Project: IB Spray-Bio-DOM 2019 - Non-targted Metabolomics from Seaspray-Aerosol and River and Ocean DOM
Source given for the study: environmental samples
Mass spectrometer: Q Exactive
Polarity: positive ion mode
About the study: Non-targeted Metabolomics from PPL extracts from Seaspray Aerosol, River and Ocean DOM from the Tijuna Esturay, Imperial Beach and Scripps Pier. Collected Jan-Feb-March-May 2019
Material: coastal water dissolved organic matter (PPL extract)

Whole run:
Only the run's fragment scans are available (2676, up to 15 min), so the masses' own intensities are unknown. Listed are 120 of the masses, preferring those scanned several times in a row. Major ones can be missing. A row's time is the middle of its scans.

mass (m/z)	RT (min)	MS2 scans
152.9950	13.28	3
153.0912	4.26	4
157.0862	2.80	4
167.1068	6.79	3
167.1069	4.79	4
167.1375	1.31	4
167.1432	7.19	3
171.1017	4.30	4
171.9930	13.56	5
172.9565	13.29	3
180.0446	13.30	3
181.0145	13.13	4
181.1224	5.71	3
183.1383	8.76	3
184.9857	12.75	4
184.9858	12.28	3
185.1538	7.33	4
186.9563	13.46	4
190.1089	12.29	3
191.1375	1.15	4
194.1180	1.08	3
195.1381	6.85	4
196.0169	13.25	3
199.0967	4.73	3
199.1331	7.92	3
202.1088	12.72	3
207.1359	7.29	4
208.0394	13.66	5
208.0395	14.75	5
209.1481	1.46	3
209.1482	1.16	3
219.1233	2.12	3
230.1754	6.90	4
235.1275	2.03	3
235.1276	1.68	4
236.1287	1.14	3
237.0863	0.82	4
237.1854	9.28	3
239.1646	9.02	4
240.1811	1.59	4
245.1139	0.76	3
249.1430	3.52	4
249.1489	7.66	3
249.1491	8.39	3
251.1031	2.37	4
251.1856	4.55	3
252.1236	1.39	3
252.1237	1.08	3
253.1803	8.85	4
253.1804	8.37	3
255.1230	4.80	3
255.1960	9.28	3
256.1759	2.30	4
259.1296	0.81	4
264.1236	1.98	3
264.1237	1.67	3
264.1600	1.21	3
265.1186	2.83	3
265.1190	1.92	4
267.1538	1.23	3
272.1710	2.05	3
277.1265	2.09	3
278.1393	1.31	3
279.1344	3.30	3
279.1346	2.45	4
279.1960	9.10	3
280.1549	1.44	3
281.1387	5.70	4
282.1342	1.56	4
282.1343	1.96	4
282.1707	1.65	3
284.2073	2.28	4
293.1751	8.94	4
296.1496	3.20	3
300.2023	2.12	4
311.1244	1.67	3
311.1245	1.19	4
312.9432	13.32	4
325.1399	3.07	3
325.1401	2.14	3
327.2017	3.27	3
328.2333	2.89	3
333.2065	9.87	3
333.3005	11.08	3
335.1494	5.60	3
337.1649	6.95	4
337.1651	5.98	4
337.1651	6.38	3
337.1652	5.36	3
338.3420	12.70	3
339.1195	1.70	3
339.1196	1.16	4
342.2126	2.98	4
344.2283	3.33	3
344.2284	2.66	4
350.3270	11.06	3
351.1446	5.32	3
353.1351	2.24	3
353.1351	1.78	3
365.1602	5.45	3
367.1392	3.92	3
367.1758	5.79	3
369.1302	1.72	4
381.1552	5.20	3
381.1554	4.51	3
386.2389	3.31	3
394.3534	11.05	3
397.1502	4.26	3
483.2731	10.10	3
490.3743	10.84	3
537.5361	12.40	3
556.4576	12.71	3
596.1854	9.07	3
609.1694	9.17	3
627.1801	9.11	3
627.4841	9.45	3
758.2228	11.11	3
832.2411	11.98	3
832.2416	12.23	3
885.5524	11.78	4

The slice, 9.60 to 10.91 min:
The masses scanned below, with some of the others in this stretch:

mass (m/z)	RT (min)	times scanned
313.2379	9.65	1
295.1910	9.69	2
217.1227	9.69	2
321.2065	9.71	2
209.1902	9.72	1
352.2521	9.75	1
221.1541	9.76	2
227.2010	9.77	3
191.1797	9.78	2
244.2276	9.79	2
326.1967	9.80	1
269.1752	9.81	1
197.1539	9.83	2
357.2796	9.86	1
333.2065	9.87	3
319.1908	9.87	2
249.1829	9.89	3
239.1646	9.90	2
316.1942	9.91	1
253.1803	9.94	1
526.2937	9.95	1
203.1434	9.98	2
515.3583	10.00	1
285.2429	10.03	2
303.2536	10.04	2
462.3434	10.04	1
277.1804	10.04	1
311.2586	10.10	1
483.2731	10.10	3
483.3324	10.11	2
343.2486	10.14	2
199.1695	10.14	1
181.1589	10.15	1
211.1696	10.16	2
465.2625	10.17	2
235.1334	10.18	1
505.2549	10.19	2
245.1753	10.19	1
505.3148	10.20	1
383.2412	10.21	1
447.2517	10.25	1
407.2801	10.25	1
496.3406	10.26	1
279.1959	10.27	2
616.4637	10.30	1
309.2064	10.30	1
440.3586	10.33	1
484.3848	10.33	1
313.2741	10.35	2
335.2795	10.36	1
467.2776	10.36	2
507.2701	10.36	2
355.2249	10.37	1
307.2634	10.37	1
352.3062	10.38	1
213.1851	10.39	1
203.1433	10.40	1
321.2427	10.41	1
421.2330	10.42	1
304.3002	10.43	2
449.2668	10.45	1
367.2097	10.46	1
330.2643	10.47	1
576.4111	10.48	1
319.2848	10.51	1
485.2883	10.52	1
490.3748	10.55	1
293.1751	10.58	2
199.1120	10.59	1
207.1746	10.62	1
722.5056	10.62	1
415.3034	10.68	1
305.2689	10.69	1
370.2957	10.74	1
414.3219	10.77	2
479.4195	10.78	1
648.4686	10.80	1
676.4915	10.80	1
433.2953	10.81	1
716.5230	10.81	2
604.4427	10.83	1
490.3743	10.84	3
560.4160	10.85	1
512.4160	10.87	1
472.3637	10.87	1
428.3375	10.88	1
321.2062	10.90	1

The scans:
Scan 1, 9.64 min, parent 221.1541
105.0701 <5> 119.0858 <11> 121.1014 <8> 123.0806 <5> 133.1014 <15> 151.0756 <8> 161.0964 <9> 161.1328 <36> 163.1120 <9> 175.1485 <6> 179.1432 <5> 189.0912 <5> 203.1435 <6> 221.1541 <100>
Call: Composition C14H21O2+; not identified further. Estimated probability 1.00.
Annotated peaks: 221.1541 = precursor; 203.1435 = C14H19O+; 179.1432 = C12H19O+; 175.1485 = C13H19+; 163.1120 = C11H15O+; 161.1328 = C12H17+; 161.0964 = C11H13O+; 151.0756 = C9H11O2+; 133.1014 = C10H13+; 119.0858 = C9H11+; 105.0701 = C8H9+

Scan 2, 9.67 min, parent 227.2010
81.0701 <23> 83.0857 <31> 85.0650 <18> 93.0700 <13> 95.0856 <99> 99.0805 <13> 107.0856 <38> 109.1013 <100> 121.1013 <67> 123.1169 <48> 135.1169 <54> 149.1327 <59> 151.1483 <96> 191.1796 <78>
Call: Composition C14H27O2+; not identified further. Estimated probability 1.00.
Annotated peaks: 191.1796 = C14H23+; 151.1483 = C11H19+; 149.1327 = C11H17+; 123.1169 = C9H15+; 109.1013 = C8H13+; 107.0856 = C8H11+; 99.0805 = C6H11O+; 95.0856 = C7H11+; 93.0700 = C7H9+; 85.0650 = C5H9O+; 83.0857 = C6H11+; 81.0701 = C6H9+

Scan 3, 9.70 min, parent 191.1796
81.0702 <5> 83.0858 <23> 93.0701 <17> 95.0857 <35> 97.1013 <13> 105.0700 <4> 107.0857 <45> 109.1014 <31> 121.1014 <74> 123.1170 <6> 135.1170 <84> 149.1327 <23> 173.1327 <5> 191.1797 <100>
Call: Composition C14H23+; not identified further. Estimated probability 1.00.
Annotated peaks: 191.1797 = precursor; 149.1327 = C11H17+; 135.1170 = C10H15+; 123.1170 = C9H15+; 109.1014 = C8H13+; 107.0857 = C8H11+; 105.0700 = C8H9+; 97.1013 = C7H13+; 95.0857 = C7H11+; 93.0701 = C7H9+; 83.0858 = C6H11+; 81.0702 = C6H9+

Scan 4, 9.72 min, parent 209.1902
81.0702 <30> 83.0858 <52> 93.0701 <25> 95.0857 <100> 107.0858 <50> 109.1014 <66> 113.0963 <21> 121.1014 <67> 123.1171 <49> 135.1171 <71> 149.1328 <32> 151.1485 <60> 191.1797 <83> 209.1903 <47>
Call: FA 14:1, C14H26O2, [M+H-H2O]+ (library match). Belongs to fatty acid.
Annotated peaks: 209.1903 = precursor; 191.1797 = C14H23+; 151.1485 = C11H19+; 149.1328 = C11H17+; 135.1171 = C10H15+; 123.1171 = C9H15+; 113.0963 = C7H13O+; 109.1014 = C8H13+; 107.0858 = C8H11+; 95.0857 = C7H11+; 93.0701 = C7H9+; 83.0858 = C6H11+; 81.0702 = C6H9+

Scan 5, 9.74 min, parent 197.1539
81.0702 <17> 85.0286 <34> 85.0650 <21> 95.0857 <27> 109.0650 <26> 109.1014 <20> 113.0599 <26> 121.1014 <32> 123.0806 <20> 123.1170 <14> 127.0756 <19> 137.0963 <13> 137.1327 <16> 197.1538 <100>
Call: Composition C12H21O2+; not identified further. This scan alone may not settle the call. Estimated probability 0.98.
Annotated peaks: 197.1538 = precursor; 137.1327 = C10H17+; 137.0963 = C9H13O+; 127.0756 = C7H11O2+; 123.1170 = C9H15+; 113.0599 = C6H9O2+; 109.1014 = C8H13+; 109.0650 = C7H9O+; 95.0857 = C7H11+; 85.0650 = C5H9O+; 85.0286 = C4H5O2+; 81.0702 = C6H9+

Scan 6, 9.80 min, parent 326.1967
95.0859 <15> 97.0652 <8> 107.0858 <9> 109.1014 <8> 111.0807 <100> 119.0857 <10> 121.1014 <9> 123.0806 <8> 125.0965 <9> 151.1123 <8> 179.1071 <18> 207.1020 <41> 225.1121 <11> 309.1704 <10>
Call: Ion formula probably C17H28NO5+. Estimated probability 0.88.
Annotated peaks: 309.1704 = C17H25O5+; 225.1121 = C12H17O4+; 207.1020 = C12H15O3+; 179.1071 = C11H15O2+; 151.1123 = C10H15O+; 125.0965 = C8H13O+; 119.0857 = C9H11+; 111.0807 = C7H11O+; 109.1014 = C8H13+; 107.0858 = C8H11+; 97.0652 = C6H9O+; 95.0859 = C7H11+

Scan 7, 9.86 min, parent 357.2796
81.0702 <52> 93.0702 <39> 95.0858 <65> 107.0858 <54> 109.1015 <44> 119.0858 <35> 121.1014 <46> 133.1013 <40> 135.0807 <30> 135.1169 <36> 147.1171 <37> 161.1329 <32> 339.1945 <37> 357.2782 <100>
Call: Composition C24H37O2+; not identified further. Estimated probability 0.97.
Annotated peaks: 357.2782 = precursor; 161.1329 = C12H17+; 147.1171 = C11H15+; 135.1169 = C10H15+; 135.0807 = C9H11O+; 133.1013 = C10H13+; 119.0858 = C9H11+; 109.1015 = C8H13+; 107.0858 = C8H11+; 95.0858 = C7H11+; 93.0702 = C7H9+; 81.0702 = C6H9+

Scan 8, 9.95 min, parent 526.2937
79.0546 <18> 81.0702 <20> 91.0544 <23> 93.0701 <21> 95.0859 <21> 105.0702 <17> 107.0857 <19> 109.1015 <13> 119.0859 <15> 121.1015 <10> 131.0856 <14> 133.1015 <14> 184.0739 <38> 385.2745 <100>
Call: Composition C27H45NO7P+; not identified further. Estimated probability 0.99. Class: Glycerophospholipids.
Annotated peaks: 385.2745 = C25H37O3+; 184.0739 = C5H15NO4P+; 133.1015 = C10H13+; 131.0856 = C10H11+; 119.0859 = C9H11+; 109.1015 = C8H13+; 107.0857 = C8H11+; 105.0702 = C8H9+; 95.0859 = C7H11+; 93.0701 = C7H9+; 91.0544 = C7H7+; 81.0702 = C6H9+; 79.0546 = C6H7+

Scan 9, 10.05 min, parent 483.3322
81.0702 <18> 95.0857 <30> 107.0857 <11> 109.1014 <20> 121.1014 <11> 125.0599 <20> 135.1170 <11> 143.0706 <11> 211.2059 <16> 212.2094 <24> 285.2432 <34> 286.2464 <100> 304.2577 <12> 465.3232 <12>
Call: Composition C27H47O7+; not identified further. This scan alone may not settle the call. Estimated probability 0.91.
Annotated peaks: 465.3232 = C27H45O6+; 285.2432 = C17H33O3+; 211.2059 = C14H27O+; 143.0706 = C7H11O3+; 135.1170 = C10H15+; 125.0599 = C7H9O2+; 109.1014 = C8H13+; 107.0857 = C8H11+; 95.0857 = C7H11+; 81.0702 = C6H9+

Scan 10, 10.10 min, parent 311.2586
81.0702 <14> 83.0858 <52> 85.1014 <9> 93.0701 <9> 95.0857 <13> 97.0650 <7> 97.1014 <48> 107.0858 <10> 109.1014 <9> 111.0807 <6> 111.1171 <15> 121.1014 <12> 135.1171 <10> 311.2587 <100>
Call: Composition C19H35O3+; not identified further. Estimated probability 1.00. Class: Glycerolipids.
Annotated peaks: 311.2587 = precursor; 135.1171 = C10H15+; 111.1171 = C8H15+; 111.0807 = C7H11O+; 109.1014 = C8H13+; 107.0858 = C8H11+; 97.1014 = C7H13+; 97.0650 = C6H9O+; 95.0857 = C7H11+; 93.0701 = C7H9+; 85.1014 = C6H13+; 83.0858 = C6H11+; 81.0702 = C6H9+

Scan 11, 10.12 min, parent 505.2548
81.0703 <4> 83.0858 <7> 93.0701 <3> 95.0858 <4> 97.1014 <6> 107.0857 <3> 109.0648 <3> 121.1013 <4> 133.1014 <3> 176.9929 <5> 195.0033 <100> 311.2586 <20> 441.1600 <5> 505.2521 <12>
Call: C22H43NaO9P+; most likely C22H43O9P as [M+Na]+. No structure assigned. Estimated probability 0.96. Class: Glycerophospholipids.
Annotated peaks: 505.2521 = precursor; 311.2586 = C19H35O3+; 195.0033 = C3H9NaO6P+; 176.9929 = C3H7NaO5P+; 97.1014 = C7H13+; 95.0858 = C7H11+; 83.0858 = C6H11+

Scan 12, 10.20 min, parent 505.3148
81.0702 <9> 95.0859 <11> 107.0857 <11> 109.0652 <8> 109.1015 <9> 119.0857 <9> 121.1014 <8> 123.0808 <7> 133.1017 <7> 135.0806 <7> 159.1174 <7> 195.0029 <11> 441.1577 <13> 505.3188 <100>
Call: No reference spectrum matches. No confident formula. Small ions: 159.1174 C12H15+, 135.0806 C9H11O+, 133.1017 C10H13+, 119.0857 C9H11+, 109.1015 C8H13+, 109.0652 C7H9O+, 107.0857 C8H11+, 95.0859 C7H11+, 81.0702 C6H9+.

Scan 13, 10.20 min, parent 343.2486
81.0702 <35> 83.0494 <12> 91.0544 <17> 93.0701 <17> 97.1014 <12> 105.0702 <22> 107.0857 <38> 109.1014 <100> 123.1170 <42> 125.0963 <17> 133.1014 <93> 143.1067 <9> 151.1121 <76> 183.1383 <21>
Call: Composition C19H35O5+; not identified further. Estimated probability 0.97.
Annotated peaks: 183.1383 = C11H19O2+; 151.1121 = C10H15O+; 143.1067 = C8H15O2+; 133.1014 = C10H13+; 125.0963 = C8H13O+; 123.1170 = C9H15+; 109.1014 = C8H13+; 107.0857 = C8H11+; 105.0702 = C8H9+; 97.1014 = C7H13+; 93.0701 = C7H9+; 91.0544 = C7H7+; 83.0494 = C5H7O+; 81.0702 = C6H9+

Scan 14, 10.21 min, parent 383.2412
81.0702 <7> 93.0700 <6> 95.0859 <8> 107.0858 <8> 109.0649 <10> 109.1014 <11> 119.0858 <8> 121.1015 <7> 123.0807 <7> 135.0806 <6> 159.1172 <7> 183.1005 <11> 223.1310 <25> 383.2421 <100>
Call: C19H36NaO6+; most likely C19H36O6 as [M+Na]+. No structure assigned. This scan alone may not settle the call. Estimated probability 0.81.
Annotated peaks: 383.2421 = precursor; 223.1310 = C11H20NaO3+; 183.1005 = C8H16NaO3+; 159.1172 = C12H15+; 135.0806 = C9H11O+; 119.0858 = C9H11+; 109.1014 = C8H13+; 109.0649 = C7H9O+; 107.0858 = C8H11+; 95.0859 = C7H11+; 93.0700 = C7H9+; 81.0702 = C6H9+

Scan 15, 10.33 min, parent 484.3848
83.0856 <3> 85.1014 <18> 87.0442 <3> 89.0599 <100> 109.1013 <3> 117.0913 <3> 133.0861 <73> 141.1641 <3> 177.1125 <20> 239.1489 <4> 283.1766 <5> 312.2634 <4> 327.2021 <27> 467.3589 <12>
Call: C24H54NO8+; most likely C24H50O8 as [M+NH4]+. No structure assigned. Estimated probability 0.99. Class: Organooxygen compounds.
Possible structures for C24H50O8 [M+NH4]+ (probability): CCCCCCCCCCOCCOCCOCCOCCOCCOCCOCCO 0.50; other 0.50
Annotated peaks: 467.3589 = C24H51O8+; 327.2021 = C14H31O8+; 283.1766 = C12H27O7+; 239.1489 = C10H23O6+; 177.1125 = C8H17O4+; 133.0861 = C6H13O3+; 89.0599 = C4H9O2+; 85.1014 = C6H13+

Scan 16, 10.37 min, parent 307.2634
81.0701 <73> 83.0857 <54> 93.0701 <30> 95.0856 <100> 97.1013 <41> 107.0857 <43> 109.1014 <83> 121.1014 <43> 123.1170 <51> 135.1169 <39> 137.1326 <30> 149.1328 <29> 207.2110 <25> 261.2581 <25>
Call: C20H35O2+; most likely C20H34O2 as [M+H]+. No structure assigned. Estimated probability 0.79.
Annotated peaks: 261.2581 = C19H33+; 207.2110 = C15H27+; 149.1328 = C11H17+; 137.1326 = C10H17+; 135.1169 = C10H15+; 123.1170 = C9H15+; 109.1014 = C8H13+; 107.0857 = C8H11+; 97.1013 = C7H13+; 95.0856 = C7H11+; 93.0701 = C7H9+; 83.0857 = C6H11+; 81.0701 = C6H9+

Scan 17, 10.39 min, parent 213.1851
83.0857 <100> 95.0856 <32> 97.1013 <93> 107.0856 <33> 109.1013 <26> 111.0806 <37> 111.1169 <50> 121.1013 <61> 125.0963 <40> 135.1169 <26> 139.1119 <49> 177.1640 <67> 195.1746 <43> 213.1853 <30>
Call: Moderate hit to delta-Tridecalactone, CCCCCCCCC1CCCC(=O)O1; C13H24O2 as [M+H]+. The formula is firmer than the structure. Belongs to Organoheterocyclic compounds > Lactones.
Annotated peaks: 213.1853 = precursor; 195.1746 = C13H23O+; 177.1640 = C13H21+; 139.1119 = C9H15O+; 135.1169 = C10H15+; 125.0963 = C8H13O+; 111.1169 = C8H15+; 109.1013 = C8H13+; 107.0856 = C8H11+; 97.1013 = C7H13+; 95.0856 = C7H11+; 83.0857 = C6H11+

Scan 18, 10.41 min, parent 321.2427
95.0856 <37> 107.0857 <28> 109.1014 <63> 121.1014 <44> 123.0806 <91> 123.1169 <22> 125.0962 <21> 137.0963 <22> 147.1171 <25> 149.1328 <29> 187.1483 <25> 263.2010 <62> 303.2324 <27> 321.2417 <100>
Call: Composition C20H33O3+; not identified further. Estimated probability 1.00.
Annotated peaks: 321.2417 = precursor; 303.2324 = C20H31O2+; 263.2010 = C17H27O2+; 187.1483 = C14H19+; 149.1328 = C11H17+; 147.1171 = C11H15+; 137.0963 = C9H13O+; 125.0962 = C8H13O+; 123.1169 = C9H15+; 109.1014 = C8H13+; 107.0857 = C8H11+; 95.0856 = C7H11+

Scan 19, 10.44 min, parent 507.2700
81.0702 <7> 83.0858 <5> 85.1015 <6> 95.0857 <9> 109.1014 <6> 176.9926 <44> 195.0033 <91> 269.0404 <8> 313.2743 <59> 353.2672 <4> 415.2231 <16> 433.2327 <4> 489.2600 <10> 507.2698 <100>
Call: [M+Na]+ of LPG 16:0, C22H45O9P. Estimated probability 0.92.
Annotated peaks: 507.2698 = precursor; 489.2600 = C22H43NaO8P+; 415.2231 = C19H37NaO6P+; 353.2672 = C19H38NaO4+; 313.2743 = C19H37O3+; 269.0404 = C6H15NaO8P+; 195.0033 = C3H9NaO6P+; 176.9926 = C3H7NaO5P+; 109.1014 = C8H13+; 95.0857 = C7H11+; 85.1015 = C6H13+; 83.0858 = C6H11+; 81.0702 = C6H9+

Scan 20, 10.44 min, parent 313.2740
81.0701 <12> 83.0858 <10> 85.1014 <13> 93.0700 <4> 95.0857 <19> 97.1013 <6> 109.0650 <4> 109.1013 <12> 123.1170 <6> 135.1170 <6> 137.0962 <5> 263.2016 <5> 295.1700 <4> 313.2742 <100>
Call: Composition C19H37O3+; not identified further. Estimated probability 1.00.
Annotated peaks: 313.2742 = precursor; 137.0962 = C9H13O+; 135.1170 = C10H15+; 123.1170 = C9H15+; 109.1013 = C8H13+; 109.0650 = C7H9O+; 97.1013 = C7H13+; 95.0857 = C7H11+; 93.0700 = C7H9+; 85.1014 = C6H13+; 83.0858 = C6H11+; 81.0701 = C6H9+

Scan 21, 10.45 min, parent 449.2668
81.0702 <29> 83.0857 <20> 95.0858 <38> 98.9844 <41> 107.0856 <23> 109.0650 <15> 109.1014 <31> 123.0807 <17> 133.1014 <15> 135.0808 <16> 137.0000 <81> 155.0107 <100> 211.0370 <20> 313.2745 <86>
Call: Ion formula probably C22H42O7P+. Another ion of the same compound would help confirm this. Estimated probability 0.75.
Annotated peaks: 313.2745 = C19H37O3+; 211.0370 = C6H12O6P+; 155.0107 = C3H8O5P+; 137.0000 = C3H6O4P+; 135.0808 = C9H11O+; 133.1014 = C10H13+; 109.1014 = C8H13+; 109.0650 = C7H9O+; 107.0856 = C8H11+; 98.9844 = H4O4P+; 95.0858 = C7H11+; 83.0857 = C6H11+; 81.0702 = C6H9+

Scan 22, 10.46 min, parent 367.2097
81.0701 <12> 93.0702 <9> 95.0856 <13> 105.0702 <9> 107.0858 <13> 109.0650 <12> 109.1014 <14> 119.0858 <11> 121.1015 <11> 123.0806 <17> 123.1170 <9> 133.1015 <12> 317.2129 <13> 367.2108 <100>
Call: C18H32NaO6+; most likely C18H32O6 as [M+Na]+. No structure assigned. Estimated probability 0.91. Class: Fatty Acyls. Another ion of the same compound would help confirm this.
Annotated peaks: 367.2108 = precursor; 133.1015 = C10H13+; 123.1170 = C9H15+; 119.0858 = C9H11+; 109.1014 = C8H13+; 109.0650 = C7H9O+; 107.0858 = C8H11+; 105.0702 = C8H9+; 95.0856 = C7H11+; 93.0702 = C7H9+; 81.0701 = C6H9+

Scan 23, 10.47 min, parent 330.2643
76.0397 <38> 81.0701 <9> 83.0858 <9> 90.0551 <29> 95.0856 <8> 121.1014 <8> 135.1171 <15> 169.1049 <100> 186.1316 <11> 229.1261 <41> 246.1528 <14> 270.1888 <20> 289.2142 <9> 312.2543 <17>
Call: Ion formula probably C18H36NO4+. Much of the strong signal is not assigned to this ion.

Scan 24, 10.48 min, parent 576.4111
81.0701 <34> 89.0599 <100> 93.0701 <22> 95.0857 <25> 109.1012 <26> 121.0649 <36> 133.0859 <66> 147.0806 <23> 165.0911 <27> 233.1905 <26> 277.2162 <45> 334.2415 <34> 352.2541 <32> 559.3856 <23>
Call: Composition C30H58NO9+; not identified further. Estimated probability 1.00. Class: Benzene and substituted derivatives.
Annotated peaks: 559.3856 = C30H55O9+; 277.2162 = C18H29O2+; 233.1905 = C16H25O+; 165.0911 = C10H13O2+; 147.0806 = C10H11O+; 133.0859 = C6H13O3+; 121.0649 = C8H9O+; 109.1012 = C8H13+; 95.0857 = C7H11+; 93.0701 = C7H9+; 89.0599 = C4H9O2+; 81.0701 = C6H9+

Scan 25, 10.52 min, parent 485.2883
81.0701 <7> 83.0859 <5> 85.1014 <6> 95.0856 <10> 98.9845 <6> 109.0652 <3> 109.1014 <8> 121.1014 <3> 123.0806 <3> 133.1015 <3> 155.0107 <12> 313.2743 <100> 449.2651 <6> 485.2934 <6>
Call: A weak lead: LPG 16:0, C22H45O9P, [M+H]+. Estimated probability 0.68.
Annotated peaks: 485.2934 = precursor; 313.2743 = C19H37O3+; 155.0107 = C3H8O5P+; 109.1014 = C8H13+; 98.9845 = H4O4P+; 95.0856 = C7H11+; 85.1014 = C6H13+; 83.0859 = C6H11+; 81.0701 = C6H9+

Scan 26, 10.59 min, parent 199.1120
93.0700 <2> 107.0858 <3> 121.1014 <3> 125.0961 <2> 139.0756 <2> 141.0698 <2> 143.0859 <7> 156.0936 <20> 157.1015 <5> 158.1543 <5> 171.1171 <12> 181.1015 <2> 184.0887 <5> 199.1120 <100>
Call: Composition C14H15O+; not identified further. Estimated probability 1.00.
Annotated peaks: 199.1120 = precursor; 184.0887 = C13H12O+•; 181.1015 = C14H13+; 171.1171 = C13H15+; 157.1015 = C12H13+; 156.0936 = C12H12+•; 143.0859 = C11H11+; 141.0698 = C11H9+; 107.0858 = C8H11+; 93.0700 = C7H9+

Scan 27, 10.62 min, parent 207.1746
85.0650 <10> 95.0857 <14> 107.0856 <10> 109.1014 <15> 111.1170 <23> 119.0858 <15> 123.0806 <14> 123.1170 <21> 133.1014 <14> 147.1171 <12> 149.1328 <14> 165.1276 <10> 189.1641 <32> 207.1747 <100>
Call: C14H23O+; most likely C14H22O as [M+H]+. No structure assigned. Estimated probability 0.78.
Annotated peaks: 207.1747 = precursor; 189.1641 = C14H21+; 165.1276 = C11H17O+; 149.1328 = C11H17+; 147.1171 = C11H15+; 133.1014 = C10H13+; 123.1170 = C9H15+; 119.0858 = C9H11+; 111.1170 = C8H15+; 109.1014 = C8H13+; 107.0856 = C8H11+; 95.0857 = C7H11+; 85.0650 = C5H9O+

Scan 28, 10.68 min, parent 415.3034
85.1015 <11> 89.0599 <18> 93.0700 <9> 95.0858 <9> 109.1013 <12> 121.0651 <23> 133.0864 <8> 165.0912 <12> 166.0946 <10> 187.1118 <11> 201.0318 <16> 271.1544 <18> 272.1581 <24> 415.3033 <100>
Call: Composition C21H44NaO6+; not identified further. Estimated probability 0.94. Class: Organooxygen compounds. Another ion of the same compound would help confirm this.
Annotated peaks: 415.3033 = precursor; 165.0912 = C10H13O2+; 121.0651 = C8H9O+; 109.1013 = C8H13+; 95.0858 = C7H11+; 93.0700 = C7H9+; 85.1015 = C6H13+

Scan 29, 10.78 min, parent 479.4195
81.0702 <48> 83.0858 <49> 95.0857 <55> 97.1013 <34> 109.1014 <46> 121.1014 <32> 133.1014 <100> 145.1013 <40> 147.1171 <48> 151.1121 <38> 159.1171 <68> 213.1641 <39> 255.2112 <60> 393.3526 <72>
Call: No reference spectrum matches. No confident formula. Small ions: 159.1171 C12H15+, 151.1121 C10H15O+, 147.1171 C11H15+, 145.1013 C11H13+, 133.1014 C10H13+, 109.1014 C8H13+, 97.1013 C7H13+, 95.0857 C7H11+, 83.0858 C6H11+, 81.0702 C6H9+.

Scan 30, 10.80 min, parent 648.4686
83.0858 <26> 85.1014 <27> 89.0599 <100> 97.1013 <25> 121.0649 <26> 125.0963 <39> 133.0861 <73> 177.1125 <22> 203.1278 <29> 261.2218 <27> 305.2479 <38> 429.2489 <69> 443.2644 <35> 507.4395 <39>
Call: C34H66NO10+; most likely C34H62O10 as [M+NH4]+. No structure assigned. Estimated probability 0.98. Class: Phenol ethers.
Annotated peaks: 305.2479 = C20H33O2+; 261.2218 = C18H29O+; 203.1278 = C10H19O4+; 125.0963 = C8H13O+; 121.0649 = C8H9O+; 97.1013 = C7H13+; 85.1014 = C6H13+; 83.0858 = C6H11+

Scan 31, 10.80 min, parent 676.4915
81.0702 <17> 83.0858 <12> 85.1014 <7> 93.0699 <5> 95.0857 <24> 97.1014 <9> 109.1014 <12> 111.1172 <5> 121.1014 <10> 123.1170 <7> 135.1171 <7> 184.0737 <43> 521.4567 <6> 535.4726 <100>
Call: Composition C36H71NO8P+; not identified further. Estimated probability 1.00. Class: Glycerophospholipids.
Annotated peaks: 535.4726 = C34H63O4+; 521.4567 = C33H61O4+; 184.0737 = C5H15NO4P+; 135.1171 = C10H15+; 123.1170 = C9H15+; 111.1172 = C8H15+; 109.1014 = C8H13+; 97.1014 = C7H13+; 95.0857 = C7H11+; 93.0699 = C7H9+; 85.1014 = C6H13+; 83.0858 = C6H11+; 81.0702 = C6H9+

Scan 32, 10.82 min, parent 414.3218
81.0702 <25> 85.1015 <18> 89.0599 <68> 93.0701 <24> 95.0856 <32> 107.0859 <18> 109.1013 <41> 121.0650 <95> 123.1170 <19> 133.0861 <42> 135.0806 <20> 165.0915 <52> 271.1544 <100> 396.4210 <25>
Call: Composition C23H44NO5+; not identified further. Estimated probability 0.99.
Annotated peaks: 271.1544 = C14H23O5+; 165.0915 = C10H13O2+; 135.0806 = C9H11O+; 123.1170 = C9H15+; 121.0650 = C8H9O+; 109.1013 = C8H13+; 107.0859 = C8H11+; 95.0856 = C7H11+; 93.0701 = C7H9+; 85.1015 = C6H13+; 81.0702 = C6H9+

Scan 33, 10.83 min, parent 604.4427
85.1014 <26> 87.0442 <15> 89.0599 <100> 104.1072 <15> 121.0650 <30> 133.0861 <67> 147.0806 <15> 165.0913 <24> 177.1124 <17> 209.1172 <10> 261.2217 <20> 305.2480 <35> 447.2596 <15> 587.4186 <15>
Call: Composition C32H62NO9+; not identified further. Estimated probability 0.99. Class: Phenol ethers.
Annotated peaks: 447.2596 = C22H39O9+; 305.2480 = C20H33O2+; 261.2217 = C18H29O+; 209.1172 = C12H17O3+; 165.0913 = C10H13O2+; 147.0806 = C10H11O+; 121.0650 = C8H9O+; 87.0442 = C4H7O2+; 85.1014 = C6H13+

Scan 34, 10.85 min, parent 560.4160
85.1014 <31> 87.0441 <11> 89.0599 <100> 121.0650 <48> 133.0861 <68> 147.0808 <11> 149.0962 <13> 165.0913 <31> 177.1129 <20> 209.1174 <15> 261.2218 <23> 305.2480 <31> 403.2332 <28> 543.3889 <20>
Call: Composition C30H58NO8+; not identified further. Estimated probability 0.99.
Annotated peaks: 543.3889 = C30H55O8+; 403.2332 = C20H35O8+; 305.2480 = C20H33O2+; 261.2218 = C18H29O+; 209.1174 = C12H17O3+; 165.0913 = C10H13O2+; 149.0962 = C10H13O+; 147.0808 = C10H11O+; 121.0650 = C8H9O+; 87.0441 = C4H7O2+; 85.1014 = C6H13+

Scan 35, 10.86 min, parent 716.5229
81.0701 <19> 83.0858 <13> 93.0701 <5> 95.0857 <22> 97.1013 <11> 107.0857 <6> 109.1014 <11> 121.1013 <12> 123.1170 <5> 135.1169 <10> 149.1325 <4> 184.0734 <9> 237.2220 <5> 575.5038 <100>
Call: Composition C39H75NO8P+; not identified further. Estimated probability 1.00. Class: Glycerophospholipids.
Annotated peaks: 575.5038 = C37H67O4+; 237.2220 = C16H29O+; 184.0734 = C5H15NO4P+; 149.1325 = C11H17+; 135.1169 = C10H15+; 123.1170 = C9H15+; 109.1014 = C8H13+; 107.0857 = C8H11+; 97.1013 = C7H13+; 95.0857 = C7H11+; 93.0701 = C7H9+; 83.0858 = C6H11+; 81.0701 = C6H9+

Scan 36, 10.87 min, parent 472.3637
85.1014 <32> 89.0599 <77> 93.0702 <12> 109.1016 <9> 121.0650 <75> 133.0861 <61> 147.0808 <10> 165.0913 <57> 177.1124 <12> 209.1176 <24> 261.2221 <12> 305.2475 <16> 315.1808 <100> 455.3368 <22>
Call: Composition C26H50NO6+; not identified further. Estimated probability 1.00. Class: Benzene and substituted derivatives.
Annotated peaks: 455.3368 = C26H47O6+; 315.1808 = C16H27O6+; 209.1176 = C12H17O3+; 165.0913 = C10H13O2+; 147.0808 = C10H11O+; 121.0650 = C8H9O+; 109.1016 = C8H13+; 93.0702 = C7H9+; 85.1014 = C6H13+

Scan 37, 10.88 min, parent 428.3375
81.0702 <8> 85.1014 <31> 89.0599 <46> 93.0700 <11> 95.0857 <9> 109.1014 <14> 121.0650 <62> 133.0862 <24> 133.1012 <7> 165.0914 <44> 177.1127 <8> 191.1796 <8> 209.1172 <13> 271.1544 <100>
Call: Composition C24H46NO5+; not identified further. Estimated probability 1.00.
Annotated peaks: 271.1544 = C14H23O5+; 209.1172 = C12H17O3+; 191.1796 = C14H23+; 165.0914 = C10H13O2+; 133.1012 = C10H13+; 121.0650 = C8H9O+; 109.1014 = C8H13+; 95.0857 = C7H11+; 93.0700 = C7H9+; 85.1014 = C6H13+; 81.0702 = C6H9+

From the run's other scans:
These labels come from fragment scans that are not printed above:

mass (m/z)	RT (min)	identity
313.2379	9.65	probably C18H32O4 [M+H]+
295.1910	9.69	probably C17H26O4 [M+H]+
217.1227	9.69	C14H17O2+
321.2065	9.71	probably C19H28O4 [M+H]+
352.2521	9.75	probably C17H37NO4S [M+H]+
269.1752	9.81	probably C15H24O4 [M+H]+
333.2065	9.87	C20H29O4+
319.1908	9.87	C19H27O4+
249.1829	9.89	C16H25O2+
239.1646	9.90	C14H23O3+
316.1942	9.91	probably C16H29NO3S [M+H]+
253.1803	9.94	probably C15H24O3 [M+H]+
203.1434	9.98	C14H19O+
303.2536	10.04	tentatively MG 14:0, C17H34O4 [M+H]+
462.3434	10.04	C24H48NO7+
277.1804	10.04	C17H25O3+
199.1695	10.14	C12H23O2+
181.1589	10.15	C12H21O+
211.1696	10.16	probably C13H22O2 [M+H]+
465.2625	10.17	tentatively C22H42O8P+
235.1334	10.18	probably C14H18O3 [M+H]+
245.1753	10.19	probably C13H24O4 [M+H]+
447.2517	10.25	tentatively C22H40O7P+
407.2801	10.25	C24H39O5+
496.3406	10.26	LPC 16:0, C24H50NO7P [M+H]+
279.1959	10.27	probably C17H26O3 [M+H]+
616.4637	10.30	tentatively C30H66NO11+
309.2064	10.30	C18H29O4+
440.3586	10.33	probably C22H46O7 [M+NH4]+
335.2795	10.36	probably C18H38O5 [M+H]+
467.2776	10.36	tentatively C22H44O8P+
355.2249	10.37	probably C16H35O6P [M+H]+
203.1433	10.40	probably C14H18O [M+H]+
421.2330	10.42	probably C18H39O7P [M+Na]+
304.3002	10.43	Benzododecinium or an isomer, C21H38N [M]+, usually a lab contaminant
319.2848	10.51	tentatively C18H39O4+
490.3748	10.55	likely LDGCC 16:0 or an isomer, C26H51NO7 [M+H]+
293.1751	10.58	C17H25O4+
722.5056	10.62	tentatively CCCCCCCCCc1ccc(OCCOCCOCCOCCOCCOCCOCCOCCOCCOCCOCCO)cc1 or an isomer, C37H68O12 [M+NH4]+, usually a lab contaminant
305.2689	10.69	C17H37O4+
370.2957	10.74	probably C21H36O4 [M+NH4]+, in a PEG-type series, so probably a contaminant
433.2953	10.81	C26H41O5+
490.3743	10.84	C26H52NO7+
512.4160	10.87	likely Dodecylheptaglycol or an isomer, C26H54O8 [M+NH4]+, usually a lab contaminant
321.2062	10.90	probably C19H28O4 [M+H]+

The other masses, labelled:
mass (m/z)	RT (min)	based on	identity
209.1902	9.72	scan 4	putatively FA 14:1, C14H26O2 [M+H-H2O]+
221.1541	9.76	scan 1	C14H21O2+
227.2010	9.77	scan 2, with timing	probably [M+H]+ of the molecule that gives 209.1902 (putatively FA 14:1)
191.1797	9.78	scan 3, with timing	probably [M+H-2H2O]+ of the molecule that gives 209.1902 (putatively FA 14:1)
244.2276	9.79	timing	probably [M+NH4]+ of the molecule that gives 209.1902 (putatively FA 14:1)
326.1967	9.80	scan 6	tentatively C17H28NO5+
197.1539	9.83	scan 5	probably C12H21O2+
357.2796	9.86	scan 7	C24H37O2+
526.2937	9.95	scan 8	C27H45NO7P+
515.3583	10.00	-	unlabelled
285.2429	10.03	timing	probably [M+H-H2O]+ of the molecule that gives 303.2536 (tentatively MG 14:0)
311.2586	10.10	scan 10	C19H35O3+
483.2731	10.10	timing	probably [M+H]+ of the molecule that gives 505.2549 (C22H43O9P)
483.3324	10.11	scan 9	probably C27H47O7+
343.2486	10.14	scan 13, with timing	probably [M+H-H2O]+ of the molecule that gives 383.2412 (C19H36O6)
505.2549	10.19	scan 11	probably C22H43O9P [M+Na]+
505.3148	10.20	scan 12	unlabelled
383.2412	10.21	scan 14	probably C19H36O6 [M+Na]+
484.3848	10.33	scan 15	probably C24H50O8 [M+NH4]+
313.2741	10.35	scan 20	C19H37O3+
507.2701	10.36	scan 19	LPG 16:0, C22H45O9P [M+Na]+
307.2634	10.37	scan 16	probably C20H34O2 [M+H]+
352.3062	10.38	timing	probably [M+NH4]+ of the molecule that gives 335.2795 (C18H38O5)
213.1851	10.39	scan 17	tentatively delta-Tridecalactone or an isomer, C13H24O2 [M+H]+
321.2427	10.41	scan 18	C20H33O3+
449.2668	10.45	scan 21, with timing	probably [M+H-2H2O]+ of the molecule that gives 485.2883 (tentatively LPG 16:0)
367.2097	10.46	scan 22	probably C18H32O6 [M+Na]+
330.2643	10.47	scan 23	tentatively C18H36NO4+ (the spectrum may be mixed)
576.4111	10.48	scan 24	C30H58NO9+
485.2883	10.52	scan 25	tentatively LPG 16:0, C22H45O9P [M+H]+
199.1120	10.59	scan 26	C14H15O+
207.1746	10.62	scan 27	probably C14H22O [M+H]+
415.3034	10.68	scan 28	probably C21H44NaO6+
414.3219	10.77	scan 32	C23H44NO5+, in a PEG-type series, so probably a contaminant
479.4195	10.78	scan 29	unlabelled
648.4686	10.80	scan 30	probably C34H62O10 [M+NH4]+, in a PEG-type series, so probably a contaminant
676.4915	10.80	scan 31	C36H71NO8P+
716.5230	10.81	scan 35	C39H75NO8P+
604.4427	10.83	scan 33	C32H62NO9+, in a PEG-type series, so probably a contaminant
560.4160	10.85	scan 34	C30H58NO8+, in a PEG-type series, so probably a contaminant
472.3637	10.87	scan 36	C26H50NO6+, in a PEG-type series, so probably a contaminant
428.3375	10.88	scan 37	C24H46NO5+, in a PEG-type series, so probably a contaminant

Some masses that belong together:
- At 9.72 min, 4 masses probably come from one molecule, putatively FA 14:1 (C14H26O2): 209.1902 [M+H-H2O]+, 227.2010 [M+H]+, 244.2276 [M+NH4]+ and 191.1797 [M+H-2H2O]+.
- At 10.04 min, 2 masses probably come from one molecule, tentatively MG 14:0 (C17H34O4): 303.2536 [M+H]+ and 285.2429 [M+H-H2O]+.
- At 10.19 min, 2 masses probably come from one molecule, C22H43O9P: 505.2549 [M+Na]+ and 483.2731 [M+H]+.
- At 10.21 min, 2 masses probably come from one molecule, C19H36O6: 383.2412 [M+Na]+ and 343.2486 [M+H-H2O]+.
- At 10.36 min, 2 masses probably come from one molecule, C18H38O5: 335.2795 [M+H]+ and 352.3062 [M+NH4]+.
- At 10.52 min, 2 masses probably come from one molecule, tentatively LPG 16:0 (C22H45O9P): 485.2883 [M+H]+ and 449.2668 [M+H-2H2O]+.